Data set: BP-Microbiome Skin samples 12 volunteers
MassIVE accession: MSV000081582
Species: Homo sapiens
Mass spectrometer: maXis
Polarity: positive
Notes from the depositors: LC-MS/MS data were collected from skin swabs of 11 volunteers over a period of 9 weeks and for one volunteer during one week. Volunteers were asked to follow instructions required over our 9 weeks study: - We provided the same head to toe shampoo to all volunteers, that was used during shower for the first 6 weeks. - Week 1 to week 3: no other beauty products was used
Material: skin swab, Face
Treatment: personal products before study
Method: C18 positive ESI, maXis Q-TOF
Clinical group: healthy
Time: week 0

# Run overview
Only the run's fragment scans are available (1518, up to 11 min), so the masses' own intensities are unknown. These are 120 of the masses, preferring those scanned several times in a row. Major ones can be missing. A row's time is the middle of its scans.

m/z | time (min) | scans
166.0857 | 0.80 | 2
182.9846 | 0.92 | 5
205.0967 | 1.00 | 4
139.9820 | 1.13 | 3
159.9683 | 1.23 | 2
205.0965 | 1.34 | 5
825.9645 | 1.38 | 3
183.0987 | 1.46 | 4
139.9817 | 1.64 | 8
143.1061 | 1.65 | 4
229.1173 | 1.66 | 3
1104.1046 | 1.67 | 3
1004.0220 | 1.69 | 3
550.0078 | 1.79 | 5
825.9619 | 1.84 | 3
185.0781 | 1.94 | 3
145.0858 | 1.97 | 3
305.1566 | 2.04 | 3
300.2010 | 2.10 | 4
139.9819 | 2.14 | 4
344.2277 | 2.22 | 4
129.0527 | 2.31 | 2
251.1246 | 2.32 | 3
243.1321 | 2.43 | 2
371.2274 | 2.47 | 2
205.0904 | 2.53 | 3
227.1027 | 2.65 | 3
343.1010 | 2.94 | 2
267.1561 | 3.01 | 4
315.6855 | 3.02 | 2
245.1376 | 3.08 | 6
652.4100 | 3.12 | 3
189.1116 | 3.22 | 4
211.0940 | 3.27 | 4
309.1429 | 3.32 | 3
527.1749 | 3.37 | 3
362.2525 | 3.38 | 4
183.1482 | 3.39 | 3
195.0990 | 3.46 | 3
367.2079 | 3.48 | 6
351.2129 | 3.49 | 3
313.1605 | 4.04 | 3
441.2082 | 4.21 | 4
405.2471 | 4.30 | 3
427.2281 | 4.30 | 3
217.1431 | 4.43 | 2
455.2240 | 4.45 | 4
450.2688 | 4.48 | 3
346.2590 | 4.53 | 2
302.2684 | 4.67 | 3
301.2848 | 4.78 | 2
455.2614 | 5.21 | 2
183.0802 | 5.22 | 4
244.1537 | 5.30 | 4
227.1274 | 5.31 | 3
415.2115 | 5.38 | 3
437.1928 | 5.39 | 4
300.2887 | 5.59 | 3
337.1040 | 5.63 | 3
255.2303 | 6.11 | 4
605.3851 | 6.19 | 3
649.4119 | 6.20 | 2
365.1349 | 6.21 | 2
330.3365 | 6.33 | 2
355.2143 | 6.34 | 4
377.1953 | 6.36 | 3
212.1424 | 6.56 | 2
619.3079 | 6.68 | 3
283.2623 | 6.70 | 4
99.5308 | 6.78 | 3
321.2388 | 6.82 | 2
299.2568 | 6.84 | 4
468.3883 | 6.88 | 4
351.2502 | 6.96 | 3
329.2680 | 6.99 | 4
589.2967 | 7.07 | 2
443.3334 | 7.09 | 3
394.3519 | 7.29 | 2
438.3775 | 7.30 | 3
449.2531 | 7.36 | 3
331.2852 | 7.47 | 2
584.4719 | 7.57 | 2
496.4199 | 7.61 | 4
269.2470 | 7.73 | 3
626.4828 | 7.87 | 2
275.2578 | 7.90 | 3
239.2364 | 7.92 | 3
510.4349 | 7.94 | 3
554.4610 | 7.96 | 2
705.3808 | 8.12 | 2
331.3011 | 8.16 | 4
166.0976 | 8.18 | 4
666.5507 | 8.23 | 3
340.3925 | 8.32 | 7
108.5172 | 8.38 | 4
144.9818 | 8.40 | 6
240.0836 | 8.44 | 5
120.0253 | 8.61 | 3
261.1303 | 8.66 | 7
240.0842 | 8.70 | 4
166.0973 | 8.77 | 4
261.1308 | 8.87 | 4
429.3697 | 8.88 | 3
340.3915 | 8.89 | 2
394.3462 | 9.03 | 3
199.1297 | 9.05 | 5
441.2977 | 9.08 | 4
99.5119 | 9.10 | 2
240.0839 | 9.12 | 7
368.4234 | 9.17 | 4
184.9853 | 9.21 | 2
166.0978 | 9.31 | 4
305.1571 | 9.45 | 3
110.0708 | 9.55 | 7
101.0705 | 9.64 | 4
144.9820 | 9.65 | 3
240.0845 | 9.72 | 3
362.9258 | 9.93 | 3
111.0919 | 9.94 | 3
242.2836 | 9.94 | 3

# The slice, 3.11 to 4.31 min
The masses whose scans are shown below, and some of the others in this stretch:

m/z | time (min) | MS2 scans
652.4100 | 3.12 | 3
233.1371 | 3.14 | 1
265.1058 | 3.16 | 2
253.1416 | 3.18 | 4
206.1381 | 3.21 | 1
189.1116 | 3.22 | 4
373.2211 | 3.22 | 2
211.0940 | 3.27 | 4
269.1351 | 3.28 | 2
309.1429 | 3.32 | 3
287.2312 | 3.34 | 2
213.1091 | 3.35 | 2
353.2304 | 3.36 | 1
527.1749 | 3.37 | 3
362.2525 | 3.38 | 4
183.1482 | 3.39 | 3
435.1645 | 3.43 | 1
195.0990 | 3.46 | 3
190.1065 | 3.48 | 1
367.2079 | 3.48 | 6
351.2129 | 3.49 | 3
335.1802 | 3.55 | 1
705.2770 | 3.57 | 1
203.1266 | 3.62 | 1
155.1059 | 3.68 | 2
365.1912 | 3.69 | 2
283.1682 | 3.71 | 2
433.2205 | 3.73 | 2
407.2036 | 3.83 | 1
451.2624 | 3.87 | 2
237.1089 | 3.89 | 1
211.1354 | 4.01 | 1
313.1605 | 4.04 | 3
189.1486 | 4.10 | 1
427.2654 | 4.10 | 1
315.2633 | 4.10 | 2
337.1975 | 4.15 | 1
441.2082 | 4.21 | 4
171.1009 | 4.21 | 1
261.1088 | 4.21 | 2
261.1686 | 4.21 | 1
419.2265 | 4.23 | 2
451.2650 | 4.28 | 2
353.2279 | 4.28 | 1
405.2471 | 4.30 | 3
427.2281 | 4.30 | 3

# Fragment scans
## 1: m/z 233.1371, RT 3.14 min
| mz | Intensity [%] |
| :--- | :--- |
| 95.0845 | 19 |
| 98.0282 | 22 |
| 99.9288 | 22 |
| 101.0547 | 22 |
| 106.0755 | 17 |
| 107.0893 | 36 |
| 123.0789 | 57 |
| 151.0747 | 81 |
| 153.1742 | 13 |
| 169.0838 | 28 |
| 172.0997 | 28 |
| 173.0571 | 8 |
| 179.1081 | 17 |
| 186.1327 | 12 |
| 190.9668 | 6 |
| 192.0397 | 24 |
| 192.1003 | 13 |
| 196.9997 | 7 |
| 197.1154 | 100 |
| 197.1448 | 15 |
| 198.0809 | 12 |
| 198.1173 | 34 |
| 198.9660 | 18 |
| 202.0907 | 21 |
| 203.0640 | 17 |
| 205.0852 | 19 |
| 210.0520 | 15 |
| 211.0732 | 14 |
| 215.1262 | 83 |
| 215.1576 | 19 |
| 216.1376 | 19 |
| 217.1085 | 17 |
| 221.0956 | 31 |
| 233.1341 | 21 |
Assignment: Losses from the precursor: H2O to 215.1262, 2 H2O to 197.1154. Composition C11H21O5+; not identified further. A better scan would help confirm this.

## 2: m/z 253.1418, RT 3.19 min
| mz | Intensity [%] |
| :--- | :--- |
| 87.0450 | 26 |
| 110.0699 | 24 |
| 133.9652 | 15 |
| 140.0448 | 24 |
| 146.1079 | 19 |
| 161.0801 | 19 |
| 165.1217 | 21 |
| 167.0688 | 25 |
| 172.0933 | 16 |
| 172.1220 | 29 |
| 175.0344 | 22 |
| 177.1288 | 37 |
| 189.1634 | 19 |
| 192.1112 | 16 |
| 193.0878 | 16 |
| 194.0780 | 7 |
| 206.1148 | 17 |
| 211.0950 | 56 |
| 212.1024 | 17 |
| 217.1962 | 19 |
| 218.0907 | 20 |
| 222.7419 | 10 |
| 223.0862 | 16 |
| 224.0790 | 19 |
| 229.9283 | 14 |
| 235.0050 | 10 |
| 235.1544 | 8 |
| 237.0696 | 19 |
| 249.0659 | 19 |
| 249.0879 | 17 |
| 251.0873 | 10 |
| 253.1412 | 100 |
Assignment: Losses from the precursor: C3H6 to 211.0950. By mass alone: 87.0450 C4H7O2+. No formula scored well. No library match.

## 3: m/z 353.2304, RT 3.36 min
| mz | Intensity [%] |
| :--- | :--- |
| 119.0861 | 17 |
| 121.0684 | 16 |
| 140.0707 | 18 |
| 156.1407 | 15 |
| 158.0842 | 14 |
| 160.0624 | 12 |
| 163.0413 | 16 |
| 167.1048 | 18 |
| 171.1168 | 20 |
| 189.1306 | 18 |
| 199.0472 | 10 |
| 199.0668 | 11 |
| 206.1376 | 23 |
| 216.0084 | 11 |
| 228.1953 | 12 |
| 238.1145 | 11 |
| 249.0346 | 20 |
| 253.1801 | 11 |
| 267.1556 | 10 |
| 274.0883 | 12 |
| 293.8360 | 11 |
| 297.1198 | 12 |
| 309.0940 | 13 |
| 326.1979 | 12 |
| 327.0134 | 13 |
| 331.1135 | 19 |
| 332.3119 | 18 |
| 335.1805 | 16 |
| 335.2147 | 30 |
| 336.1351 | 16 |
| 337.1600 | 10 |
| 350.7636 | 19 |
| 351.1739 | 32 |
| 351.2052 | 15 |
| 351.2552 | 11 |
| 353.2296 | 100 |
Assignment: By mass alone: 171.1168 C13H15+, 119.0861 C9H11+. No formula scored well. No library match.

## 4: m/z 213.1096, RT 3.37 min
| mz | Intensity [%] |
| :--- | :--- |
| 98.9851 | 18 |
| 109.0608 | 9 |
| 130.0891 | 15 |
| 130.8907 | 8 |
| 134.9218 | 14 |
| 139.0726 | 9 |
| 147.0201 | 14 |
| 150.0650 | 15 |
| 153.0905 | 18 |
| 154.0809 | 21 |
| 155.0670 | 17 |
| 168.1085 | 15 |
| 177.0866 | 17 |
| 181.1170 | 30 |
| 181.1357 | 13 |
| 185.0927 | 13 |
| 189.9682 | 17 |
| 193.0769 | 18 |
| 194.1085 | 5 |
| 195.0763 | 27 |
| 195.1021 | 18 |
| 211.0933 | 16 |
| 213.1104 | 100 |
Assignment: Composition C9H18NaO4+; not identified further. This ion alone may not settle the call.

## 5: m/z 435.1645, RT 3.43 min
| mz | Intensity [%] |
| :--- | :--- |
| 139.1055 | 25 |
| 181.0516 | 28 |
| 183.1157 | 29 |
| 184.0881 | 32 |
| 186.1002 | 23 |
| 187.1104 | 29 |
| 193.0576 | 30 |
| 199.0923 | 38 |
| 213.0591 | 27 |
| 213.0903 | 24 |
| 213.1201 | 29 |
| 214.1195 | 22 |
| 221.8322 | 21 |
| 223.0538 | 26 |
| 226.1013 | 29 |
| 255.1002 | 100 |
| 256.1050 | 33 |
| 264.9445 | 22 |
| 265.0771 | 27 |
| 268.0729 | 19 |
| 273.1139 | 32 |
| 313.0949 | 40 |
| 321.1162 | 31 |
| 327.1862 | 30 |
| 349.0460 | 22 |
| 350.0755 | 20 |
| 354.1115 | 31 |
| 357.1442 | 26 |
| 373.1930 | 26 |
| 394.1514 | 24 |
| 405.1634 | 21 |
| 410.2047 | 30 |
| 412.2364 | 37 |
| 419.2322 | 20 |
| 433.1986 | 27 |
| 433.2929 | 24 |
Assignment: Losses from the precursor: C6H10O5 to 273.1139, C6H12O6 to 255.1002. No formula scored well. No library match.

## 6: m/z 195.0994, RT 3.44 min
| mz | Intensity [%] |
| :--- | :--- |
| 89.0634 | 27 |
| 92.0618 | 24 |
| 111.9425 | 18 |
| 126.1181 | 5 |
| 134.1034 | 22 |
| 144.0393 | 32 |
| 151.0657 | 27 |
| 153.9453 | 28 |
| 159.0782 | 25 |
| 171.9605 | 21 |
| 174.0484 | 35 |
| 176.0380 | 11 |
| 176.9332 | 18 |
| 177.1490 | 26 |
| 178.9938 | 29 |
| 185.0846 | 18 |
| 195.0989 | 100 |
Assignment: Losses from the precursor: 2 H2O to 159.0782. Best ion formula, uncertain: C9H16NaO3+. This ion alone may not settle the call. Much of the strong signal is not assigned to this ion.

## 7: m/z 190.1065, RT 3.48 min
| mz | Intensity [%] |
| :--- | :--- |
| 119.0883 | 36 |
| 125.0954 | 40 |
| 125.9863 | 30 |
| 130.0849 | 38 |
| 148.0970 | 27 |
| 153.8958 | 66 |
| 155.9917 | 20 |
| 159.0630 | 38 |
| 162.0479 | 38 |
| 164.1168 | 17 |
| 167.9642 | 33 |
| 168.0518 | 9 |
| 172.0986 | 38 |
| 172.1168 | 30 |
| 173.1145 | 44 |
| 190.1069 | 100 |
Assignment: Losses from the precursor: CH5N to 159.0630, C2H4O2 to 130.0849. Best ion formula, uncertain: C8H16NO4+. A better scan would help confirm this. Much of the strong signal is not assigned to this ion.

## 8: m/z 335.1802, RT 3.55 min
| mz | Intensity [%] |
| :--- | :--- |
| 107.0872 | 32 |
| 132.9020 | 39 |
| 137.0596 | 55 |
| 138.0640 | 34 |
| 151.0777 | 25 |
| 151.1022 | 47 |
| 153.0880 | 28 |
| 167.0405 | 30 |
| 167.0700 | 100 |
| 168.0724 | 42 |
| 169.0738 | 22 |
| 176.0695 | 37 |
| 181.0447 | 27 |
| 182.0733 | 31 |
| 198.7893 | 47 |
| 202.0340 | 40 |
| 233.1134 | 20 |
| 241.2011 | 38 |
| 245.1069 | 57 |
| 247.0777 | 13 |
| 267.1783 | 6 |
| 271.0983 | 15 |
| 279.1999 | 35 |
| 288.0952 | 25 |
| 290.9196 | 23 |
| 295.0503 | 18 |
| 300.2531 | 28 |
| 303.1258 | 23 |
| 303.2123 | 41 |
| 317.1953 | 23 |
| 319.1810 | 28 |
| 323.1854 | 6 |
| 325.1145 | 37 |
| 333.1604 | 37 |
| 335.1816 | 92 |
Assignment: Best ion formula, uncertain: C17H28NaO5+. This ion alone may not settle the call. Much of the strong signal is not assigned to this ion.

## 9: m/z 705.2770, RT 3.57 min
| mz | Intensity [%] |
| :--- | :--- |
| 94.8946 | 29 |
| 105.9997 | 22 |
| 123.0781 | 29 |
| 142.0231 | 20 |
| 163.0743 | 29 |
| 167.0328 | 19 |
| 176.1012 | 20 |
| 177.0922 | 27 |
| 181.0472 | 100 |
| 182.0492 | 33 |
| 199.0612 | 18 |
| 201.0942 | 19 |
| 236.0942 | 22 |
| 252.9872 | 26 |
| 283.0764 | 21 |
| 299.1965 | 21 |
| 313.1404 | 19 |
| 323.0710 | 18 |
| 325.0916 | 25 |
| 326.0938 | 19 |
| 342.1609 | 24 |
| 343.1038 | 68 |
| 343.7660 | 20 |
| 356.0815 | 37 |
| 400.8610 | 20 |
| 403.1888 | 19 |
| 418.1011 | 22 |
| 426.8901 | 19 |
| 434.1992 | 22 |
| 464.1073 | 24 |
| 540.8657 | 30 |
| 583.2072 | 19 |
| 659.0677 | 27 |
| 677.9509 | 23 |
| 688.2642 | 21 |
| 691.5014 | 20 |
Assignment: Composition C35H45O15+; not identified further. A better scan would help confirm this. Much of the strong signal is not assigned to this ion.

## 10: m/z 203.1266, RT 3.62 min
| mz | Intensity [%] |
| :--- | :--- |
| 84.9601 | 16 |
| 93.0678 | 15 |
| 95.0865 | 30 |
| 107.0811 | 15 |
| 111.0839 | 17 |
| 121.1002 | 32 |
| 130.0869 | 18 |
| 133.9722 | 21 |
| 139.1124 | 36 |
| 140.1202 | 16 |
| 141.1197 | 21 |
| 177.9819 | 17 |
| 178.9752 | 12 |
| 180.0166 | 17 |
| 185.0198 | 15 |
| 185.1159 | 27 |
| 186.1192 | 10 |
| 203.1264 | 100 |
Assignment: Losses from the precursor: H2O to 185.1159. Peaks explained: 139.1124 C9H15O+, 121.1002 C9H13+. Best ion formula, uncertain: C10H19O4+.

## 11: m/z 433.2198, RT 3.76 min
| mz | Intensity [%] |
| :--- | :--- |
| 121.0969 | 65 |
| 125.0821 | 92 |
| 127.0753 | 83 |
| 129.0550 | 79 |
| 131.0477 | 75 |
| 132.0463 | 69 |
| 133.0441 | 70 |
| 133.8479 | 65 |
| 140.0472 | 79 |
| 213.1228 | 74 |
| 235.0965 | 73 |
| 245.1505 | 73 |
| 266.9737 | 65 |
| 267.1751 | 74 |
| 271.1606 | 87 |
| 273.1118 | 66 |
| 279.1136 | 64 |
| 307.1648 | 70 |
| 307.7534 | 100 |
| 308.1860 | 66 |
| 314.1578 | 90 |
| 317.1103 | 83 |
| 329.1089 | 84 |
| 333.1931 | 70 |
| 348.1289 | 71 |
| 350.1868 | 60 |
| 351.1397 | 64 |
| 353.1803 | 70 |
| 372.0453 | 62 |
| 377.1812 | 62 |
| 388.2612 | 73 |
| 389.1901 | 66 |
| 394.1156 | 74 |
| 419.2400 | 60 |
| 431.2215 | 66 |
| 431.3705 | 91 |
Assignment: Best ion formula, uncertain: C24H33O7+. A better scan would help confirm this. Much of the strong signal is not assigned to this ion.

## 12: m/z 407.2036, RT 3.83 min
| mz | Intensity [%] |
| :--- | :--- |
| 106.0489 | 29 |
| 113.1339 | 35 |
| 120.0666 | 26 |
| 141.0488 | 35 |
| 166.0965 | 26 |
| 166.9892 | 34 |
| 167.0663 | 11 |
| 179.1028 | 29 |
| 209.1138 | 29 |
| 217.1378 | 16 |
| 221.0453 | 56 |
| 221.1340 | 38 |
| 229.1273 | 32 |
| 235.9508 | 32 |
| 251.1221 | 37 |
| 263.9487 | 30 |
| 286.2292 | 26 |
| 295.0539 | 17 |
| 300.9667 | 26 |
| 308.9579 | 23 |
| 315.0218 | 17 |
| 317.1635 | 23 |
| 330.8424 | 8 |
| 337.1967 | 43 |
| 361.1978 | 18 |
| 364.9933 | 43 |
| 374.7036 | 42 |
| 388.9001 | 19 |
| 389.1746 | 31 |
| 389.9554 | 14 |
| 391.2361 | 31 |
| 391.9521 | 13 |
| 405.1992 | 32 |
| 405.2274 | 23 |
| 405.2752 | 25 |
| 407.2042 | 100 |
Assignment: Losses from the precursor: CH2O2 to 361.1978. By mass alone: 106.0489 C3H8NO3+. No formula scored well. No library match.

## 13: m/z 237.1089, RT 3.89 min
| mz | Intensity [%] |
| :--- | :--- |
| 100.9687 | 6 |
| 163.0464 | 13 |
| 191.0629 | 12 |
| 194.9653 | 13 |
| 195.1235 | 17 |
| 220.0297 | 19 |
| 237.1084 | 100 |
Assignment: Composition C11H18NaO4+; not identified further. This ion alone may not settle the call.

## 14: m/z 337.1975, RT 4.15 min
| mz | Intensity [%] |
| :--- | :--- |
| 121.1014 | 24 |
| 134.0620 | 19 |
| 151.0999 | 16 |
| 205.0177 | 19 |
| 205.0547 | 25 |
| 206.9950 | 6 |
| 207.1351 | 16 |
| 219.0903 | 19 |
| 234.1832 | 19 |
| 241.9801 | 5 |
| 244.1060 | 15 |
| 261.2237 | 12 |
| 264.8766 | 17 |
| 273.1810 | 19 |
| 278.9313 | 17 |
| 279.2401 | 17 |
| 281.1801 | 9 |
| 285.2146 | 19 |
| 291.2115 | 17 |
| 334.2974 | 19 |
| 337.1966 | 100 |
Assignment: Losses from the precursor: CH2O2 + H2O to 273.1810. By mass alone: 121.1014 C9H13+. No formula scored well. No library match.

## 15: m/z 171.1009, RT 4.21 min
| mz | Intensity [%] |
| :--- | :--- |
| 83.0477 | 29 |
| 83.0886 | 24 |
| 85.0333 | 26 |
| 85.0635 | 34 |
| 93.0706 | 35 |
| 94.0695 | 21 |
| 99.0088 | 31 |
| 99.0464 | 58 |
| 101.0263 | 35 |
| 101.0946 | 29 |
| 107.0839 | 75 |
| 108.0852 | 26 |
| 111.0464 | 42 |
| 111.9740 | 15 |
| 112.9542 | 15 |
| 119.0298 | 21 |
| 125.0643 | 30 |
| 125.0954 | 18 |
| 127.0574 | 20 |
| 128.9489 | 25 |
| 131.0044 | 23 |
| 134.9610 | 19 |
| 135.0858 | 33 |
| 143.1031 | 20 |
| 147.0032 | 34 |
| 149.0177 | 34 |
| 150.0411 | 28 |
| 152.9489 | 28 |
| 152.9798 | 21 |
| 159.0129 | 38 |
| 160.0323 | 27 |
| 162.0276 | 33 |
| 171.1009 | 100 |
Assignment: Losses from the precursor: CH2O2 to 125.0954, CH2O2 + H2O to 107.0839. Fragments: 107.0839 C8H11+, 93.0706 C7H9+. Best ion formula, uncertain: C9H15O3+. Much of the strong signal is not assigned to this ion.

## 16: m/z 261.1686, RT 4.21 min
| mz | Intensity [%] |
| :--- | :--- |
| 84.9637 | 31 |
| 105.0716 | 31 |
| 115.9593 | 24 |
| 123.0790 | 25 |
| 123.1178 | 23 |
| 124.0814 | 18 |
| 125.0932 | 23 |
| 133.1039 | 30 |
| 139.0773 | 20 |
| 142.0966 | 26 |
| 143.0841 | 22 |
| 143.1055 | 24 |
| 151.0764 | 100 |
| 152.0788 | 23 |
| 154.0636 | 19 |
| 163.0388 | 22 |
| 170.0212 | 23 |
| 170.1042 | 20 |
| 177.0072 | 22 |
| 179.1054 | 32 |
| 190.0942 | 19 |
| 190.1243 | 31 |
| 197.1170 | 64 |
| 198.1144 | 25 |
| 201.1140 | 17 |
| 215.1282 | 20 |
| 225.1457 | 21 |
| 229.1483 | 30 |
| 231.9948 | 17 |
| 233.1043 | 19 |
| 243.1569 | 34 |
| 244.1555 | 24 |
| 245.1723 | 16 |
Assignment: Losses from the precursor: H2O to 243.1569, 2 H2O to 225.1457, C3H9NO2 to 170.1042. By mass alone: 123.1178 C9H15+. Tentative formulas, best first: C13H25O5+ 0.48. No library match.

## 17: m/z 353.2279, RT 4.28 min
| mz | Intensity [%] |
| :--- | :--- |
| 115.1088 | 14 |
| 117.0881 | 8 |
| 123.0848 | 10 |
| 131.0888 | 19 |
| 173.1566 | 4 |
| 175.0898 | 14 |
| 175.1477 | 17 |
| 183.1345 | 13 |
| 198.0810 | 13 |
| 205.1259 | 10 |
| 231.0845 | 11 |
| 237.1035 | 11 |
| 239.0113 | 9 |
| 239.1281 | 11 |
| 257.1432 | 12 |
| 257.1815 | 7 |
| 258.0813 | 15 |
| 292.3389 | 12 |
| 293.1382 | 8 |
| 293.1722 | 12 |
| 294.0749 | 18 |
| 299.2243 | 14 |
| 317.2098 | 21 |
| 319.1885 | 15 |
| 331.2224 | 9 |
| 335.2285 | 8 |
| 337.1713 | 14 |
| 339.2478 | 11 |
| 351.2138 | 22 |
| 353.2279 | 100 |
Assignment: Best ion formula, uncertain: C18H34NaO5+. This ion alone may not settle the call.

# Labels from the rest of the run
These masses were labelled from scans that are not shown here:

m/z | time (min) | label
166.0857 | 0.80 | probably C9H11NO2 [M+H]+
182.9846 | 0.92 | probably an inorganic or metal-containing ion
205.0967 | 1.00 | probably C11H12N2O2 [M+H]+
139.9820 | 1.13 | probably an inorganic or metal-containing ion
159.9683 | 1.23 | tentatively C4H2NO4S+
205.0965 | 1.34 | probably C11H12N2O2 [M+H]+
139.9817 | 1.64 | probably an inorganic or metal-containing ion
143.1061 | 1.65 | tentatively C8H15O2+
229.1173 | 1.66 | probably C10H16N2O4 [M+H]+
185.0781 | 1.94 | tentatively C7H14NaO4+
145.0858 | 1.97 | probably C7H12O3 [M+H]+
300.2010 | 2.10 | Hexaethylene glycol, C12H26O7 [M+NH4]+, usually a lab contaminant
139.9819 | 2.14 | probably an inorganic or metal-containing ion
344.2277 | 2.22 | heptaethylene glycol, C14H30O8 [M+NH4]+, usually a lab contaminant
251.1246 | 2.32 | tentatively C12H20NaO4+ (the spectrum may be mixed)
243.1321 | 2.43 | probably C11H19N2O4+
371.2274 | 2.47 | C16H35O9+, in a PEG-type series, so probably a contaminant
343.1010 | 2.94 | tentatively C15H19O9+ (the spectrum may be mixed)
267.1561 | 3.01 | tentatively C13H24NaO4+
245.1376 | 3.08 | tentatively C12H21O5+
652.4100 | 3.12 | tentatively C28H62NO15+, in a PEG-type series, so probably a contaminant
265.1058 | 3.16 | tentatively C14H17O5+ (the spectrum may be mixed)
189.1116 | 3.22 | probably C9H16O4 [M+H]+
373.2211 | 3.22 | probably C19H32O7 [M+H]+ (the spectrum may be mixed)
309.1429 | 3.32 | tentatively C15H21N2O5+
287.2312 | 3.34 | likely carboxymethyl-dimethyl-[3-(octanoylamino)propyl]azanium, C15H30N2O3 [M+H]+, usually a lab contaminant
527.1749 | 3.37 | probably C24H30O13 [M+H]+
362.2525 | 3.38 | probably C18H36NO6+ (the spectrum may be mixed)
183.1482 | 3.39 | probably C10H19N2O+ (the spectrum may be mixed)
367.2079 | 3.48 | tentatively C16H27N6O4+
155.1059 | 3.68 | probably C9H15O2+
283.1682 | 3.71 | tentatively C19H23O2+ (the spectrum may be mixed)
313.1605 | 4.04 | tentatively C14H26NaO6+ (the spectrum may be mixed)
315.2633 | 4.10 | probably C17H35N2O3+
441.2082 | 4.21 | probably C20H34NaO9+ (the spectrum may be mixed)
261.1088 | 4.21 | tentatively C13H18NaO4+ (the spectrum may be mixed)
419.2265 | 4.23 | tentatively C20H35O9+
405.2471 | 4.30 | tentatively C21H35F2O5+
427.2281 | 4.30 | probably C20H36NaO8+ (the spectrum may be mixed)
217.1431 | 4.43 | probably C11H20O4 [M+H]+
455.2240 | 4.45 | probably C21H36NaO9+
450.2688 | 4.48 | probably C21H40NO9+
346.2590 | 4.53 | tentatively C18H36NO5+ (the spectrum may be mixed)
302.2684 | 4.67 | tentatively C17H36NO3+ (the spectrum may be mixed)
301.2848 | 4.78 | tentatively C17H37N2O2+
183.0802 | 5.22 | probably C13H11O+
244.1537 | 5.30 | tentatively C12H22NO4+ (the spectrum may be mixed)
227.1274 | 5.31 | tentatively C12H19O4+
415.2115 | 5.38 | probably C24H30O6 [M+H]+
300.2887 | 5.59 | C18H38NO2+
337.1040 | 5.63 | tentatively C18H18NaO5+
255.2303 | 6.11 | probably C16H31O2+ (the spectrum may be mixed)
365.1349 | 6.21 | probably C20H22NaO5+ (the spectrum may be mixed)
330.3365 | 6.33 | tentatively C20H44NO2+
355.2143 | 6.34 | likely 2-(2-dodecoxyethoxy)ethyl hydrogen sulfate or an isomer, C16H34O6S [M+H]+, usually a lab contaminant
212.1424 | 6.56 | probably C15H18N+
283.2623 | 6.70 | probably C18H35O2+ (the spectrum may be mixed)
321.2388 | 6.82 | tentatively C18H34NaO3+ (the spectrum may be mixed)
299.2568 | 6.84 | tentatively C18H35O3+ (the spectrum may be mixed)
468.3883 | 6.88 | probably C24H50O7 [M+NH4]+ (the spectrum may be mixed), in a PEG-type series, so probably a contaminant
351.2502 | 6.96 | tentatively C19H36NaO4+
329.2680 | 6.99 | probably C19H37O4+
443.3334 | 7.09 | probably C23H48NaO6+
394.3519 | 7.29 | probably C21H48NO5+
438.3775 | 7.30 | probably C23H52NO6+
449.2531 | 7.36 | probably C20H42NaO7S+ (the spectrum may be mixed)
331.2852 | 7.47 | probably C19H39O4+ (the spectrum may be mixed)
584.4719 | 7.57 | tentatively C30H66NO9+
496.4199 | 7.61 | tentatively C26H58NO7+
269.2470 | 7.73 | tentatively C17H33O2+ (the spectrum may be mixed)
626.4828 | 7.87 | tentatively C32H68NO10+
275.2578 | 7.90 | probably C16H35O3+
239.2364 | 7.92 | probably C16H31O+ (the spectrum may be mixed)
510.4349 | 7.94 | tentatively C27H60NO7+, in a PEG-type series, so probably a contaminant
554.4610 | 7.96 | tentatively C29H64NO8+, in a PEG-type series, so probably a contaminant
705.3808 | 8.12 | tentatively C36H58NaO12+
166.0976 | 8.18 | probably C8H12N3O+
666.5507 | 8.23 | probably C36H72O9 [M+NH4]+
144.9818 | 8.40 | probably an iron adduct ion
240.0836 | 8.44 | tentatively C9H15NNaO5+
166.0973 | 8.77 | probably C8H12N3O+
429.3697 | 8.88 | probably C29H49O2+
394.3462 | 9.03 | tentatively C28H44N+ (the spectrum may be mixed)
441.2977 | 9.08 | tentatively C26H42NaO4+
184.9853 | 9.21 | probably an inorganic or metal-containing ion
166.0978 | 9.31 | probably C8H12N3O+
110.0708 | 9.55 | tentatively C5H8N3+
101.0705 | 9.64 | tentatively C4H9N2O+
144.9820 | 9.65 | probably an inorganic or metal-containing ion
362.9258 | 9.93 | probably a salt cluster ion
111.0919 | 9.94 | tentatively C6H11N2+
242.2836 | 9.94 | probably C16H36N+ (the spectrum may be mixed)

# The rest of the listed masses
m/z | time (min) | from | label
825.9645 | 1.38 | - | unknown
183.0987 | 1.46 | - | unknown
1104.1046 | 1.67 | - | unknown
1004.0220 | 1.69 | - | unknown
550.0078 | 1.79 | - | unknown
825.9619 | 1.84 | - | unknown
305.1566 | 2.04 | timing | probably [M+Na]+ of the molecule that gives 300.2010 (Hexaethylene glycol), usually a lab contaminant
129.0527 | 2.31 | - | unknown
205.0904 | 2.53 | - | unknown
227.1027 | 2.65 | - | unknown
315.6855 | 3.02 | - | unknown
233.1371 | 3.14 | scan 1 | probably C11H21O5+
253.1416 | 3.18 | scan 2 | unknown
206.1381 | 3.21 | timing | probably [M+NH4]+ of the molecule that gives 189.1116 (C9H16O4)
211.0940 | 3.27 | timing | probably [M+Na]+ of the molecule that gives 189.1116 (C9H16O4)
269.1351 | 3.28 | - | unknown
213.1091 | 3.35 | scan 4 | probably C9H18NaO4+
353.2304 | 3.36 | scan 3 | unknown
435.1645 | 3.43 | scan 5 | unknown
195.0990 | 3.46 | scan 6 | tentatively C9H16NaO3+ (the spectrum may be mixed)
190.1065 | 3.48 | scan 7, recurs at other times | tentatively C8H16NO4+ (the spectrum may be mixed) (perhaps background, or a peak's tail)
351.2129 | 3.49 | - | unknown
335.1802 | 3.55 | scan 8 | tentatively C17H28NaO5+ (the spectrum may be mixed)
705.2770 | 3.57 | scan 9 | probably C35H45O15+ (the spectrum may be mixed)
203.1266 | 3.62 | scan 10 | tentatively C10H19O4+
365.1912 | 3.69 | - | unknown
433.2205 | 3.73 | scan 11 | tentatively C24H33O7+ (the spectrum may be mixed)
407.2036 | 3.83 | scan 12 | unknown
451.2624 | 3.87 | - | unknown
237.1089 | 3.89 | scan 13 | probably C11H18NaO4+
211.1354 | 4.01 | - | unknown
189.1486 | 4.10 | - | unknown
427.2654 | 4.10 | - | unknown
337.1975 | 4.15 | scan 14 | unknown
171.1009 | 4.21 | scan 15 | tentatively C9H15O3+ (the spectrum may be mixed)
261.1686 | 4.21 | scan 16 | unknown
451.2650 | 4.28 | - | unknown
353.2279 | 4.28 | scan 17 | tentatively C18H34NaO5+
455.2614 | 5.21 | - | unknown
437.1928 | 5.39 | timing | probably [M+Na]+ of the molecule that gives 415.2115 (C24H30O6)
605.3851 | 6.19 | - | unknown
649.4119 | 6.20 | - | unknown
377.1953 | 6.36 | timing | probably [M+Na]+ of the molecule that gives 355.2143 (likely 2-(2-dodecoxyethoxy)ethyl hydrogen sulfate or an isomer), usually a lab contaminant
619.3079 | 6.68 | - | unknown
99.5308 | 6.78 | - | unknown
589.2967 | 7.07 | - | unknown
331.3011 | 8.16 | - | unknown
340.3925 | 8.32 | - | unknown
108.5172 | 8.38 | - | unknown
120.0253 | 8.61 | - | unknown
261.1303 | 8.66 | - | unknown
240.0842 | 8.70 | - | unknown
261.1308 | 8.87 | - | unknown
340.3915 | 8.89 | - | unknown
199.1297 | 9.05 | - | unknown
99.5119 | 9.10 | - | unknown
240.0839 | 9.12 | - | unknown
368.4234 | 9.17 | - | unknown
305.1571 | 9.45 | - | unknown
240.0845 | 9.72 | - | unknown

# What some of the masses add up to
- At 2.10 min, 2 masses probably come from one molecule, Hexaethylene glycol (C12H26O7), usually a lab contaminant: 300.2010 [M+NH4]+ and 305.1566 [M+Na]+.
- At 3.22 min, 3 masses probably come from one molecule, C9H16O4: 189.1116 [M+H]+, 211.0940 [M+Na]+ and 206.1381 [M+NH4]+.
- At 5.38 min, 2 masses probably come from one molecule, C24H30O6: 415.2115 [M+H]+ and 437.1928 [M+Na]+.
- At 6.34 min, 2 masses probably come from one molecule, likely 2-(2-dodecoxyethoxy)ethyl hydrogen sulfate or an isomer (C16H34O6S), usually a lab contaminant: 355.2143 [M+H]+ and 377.1953 [M+Na]+.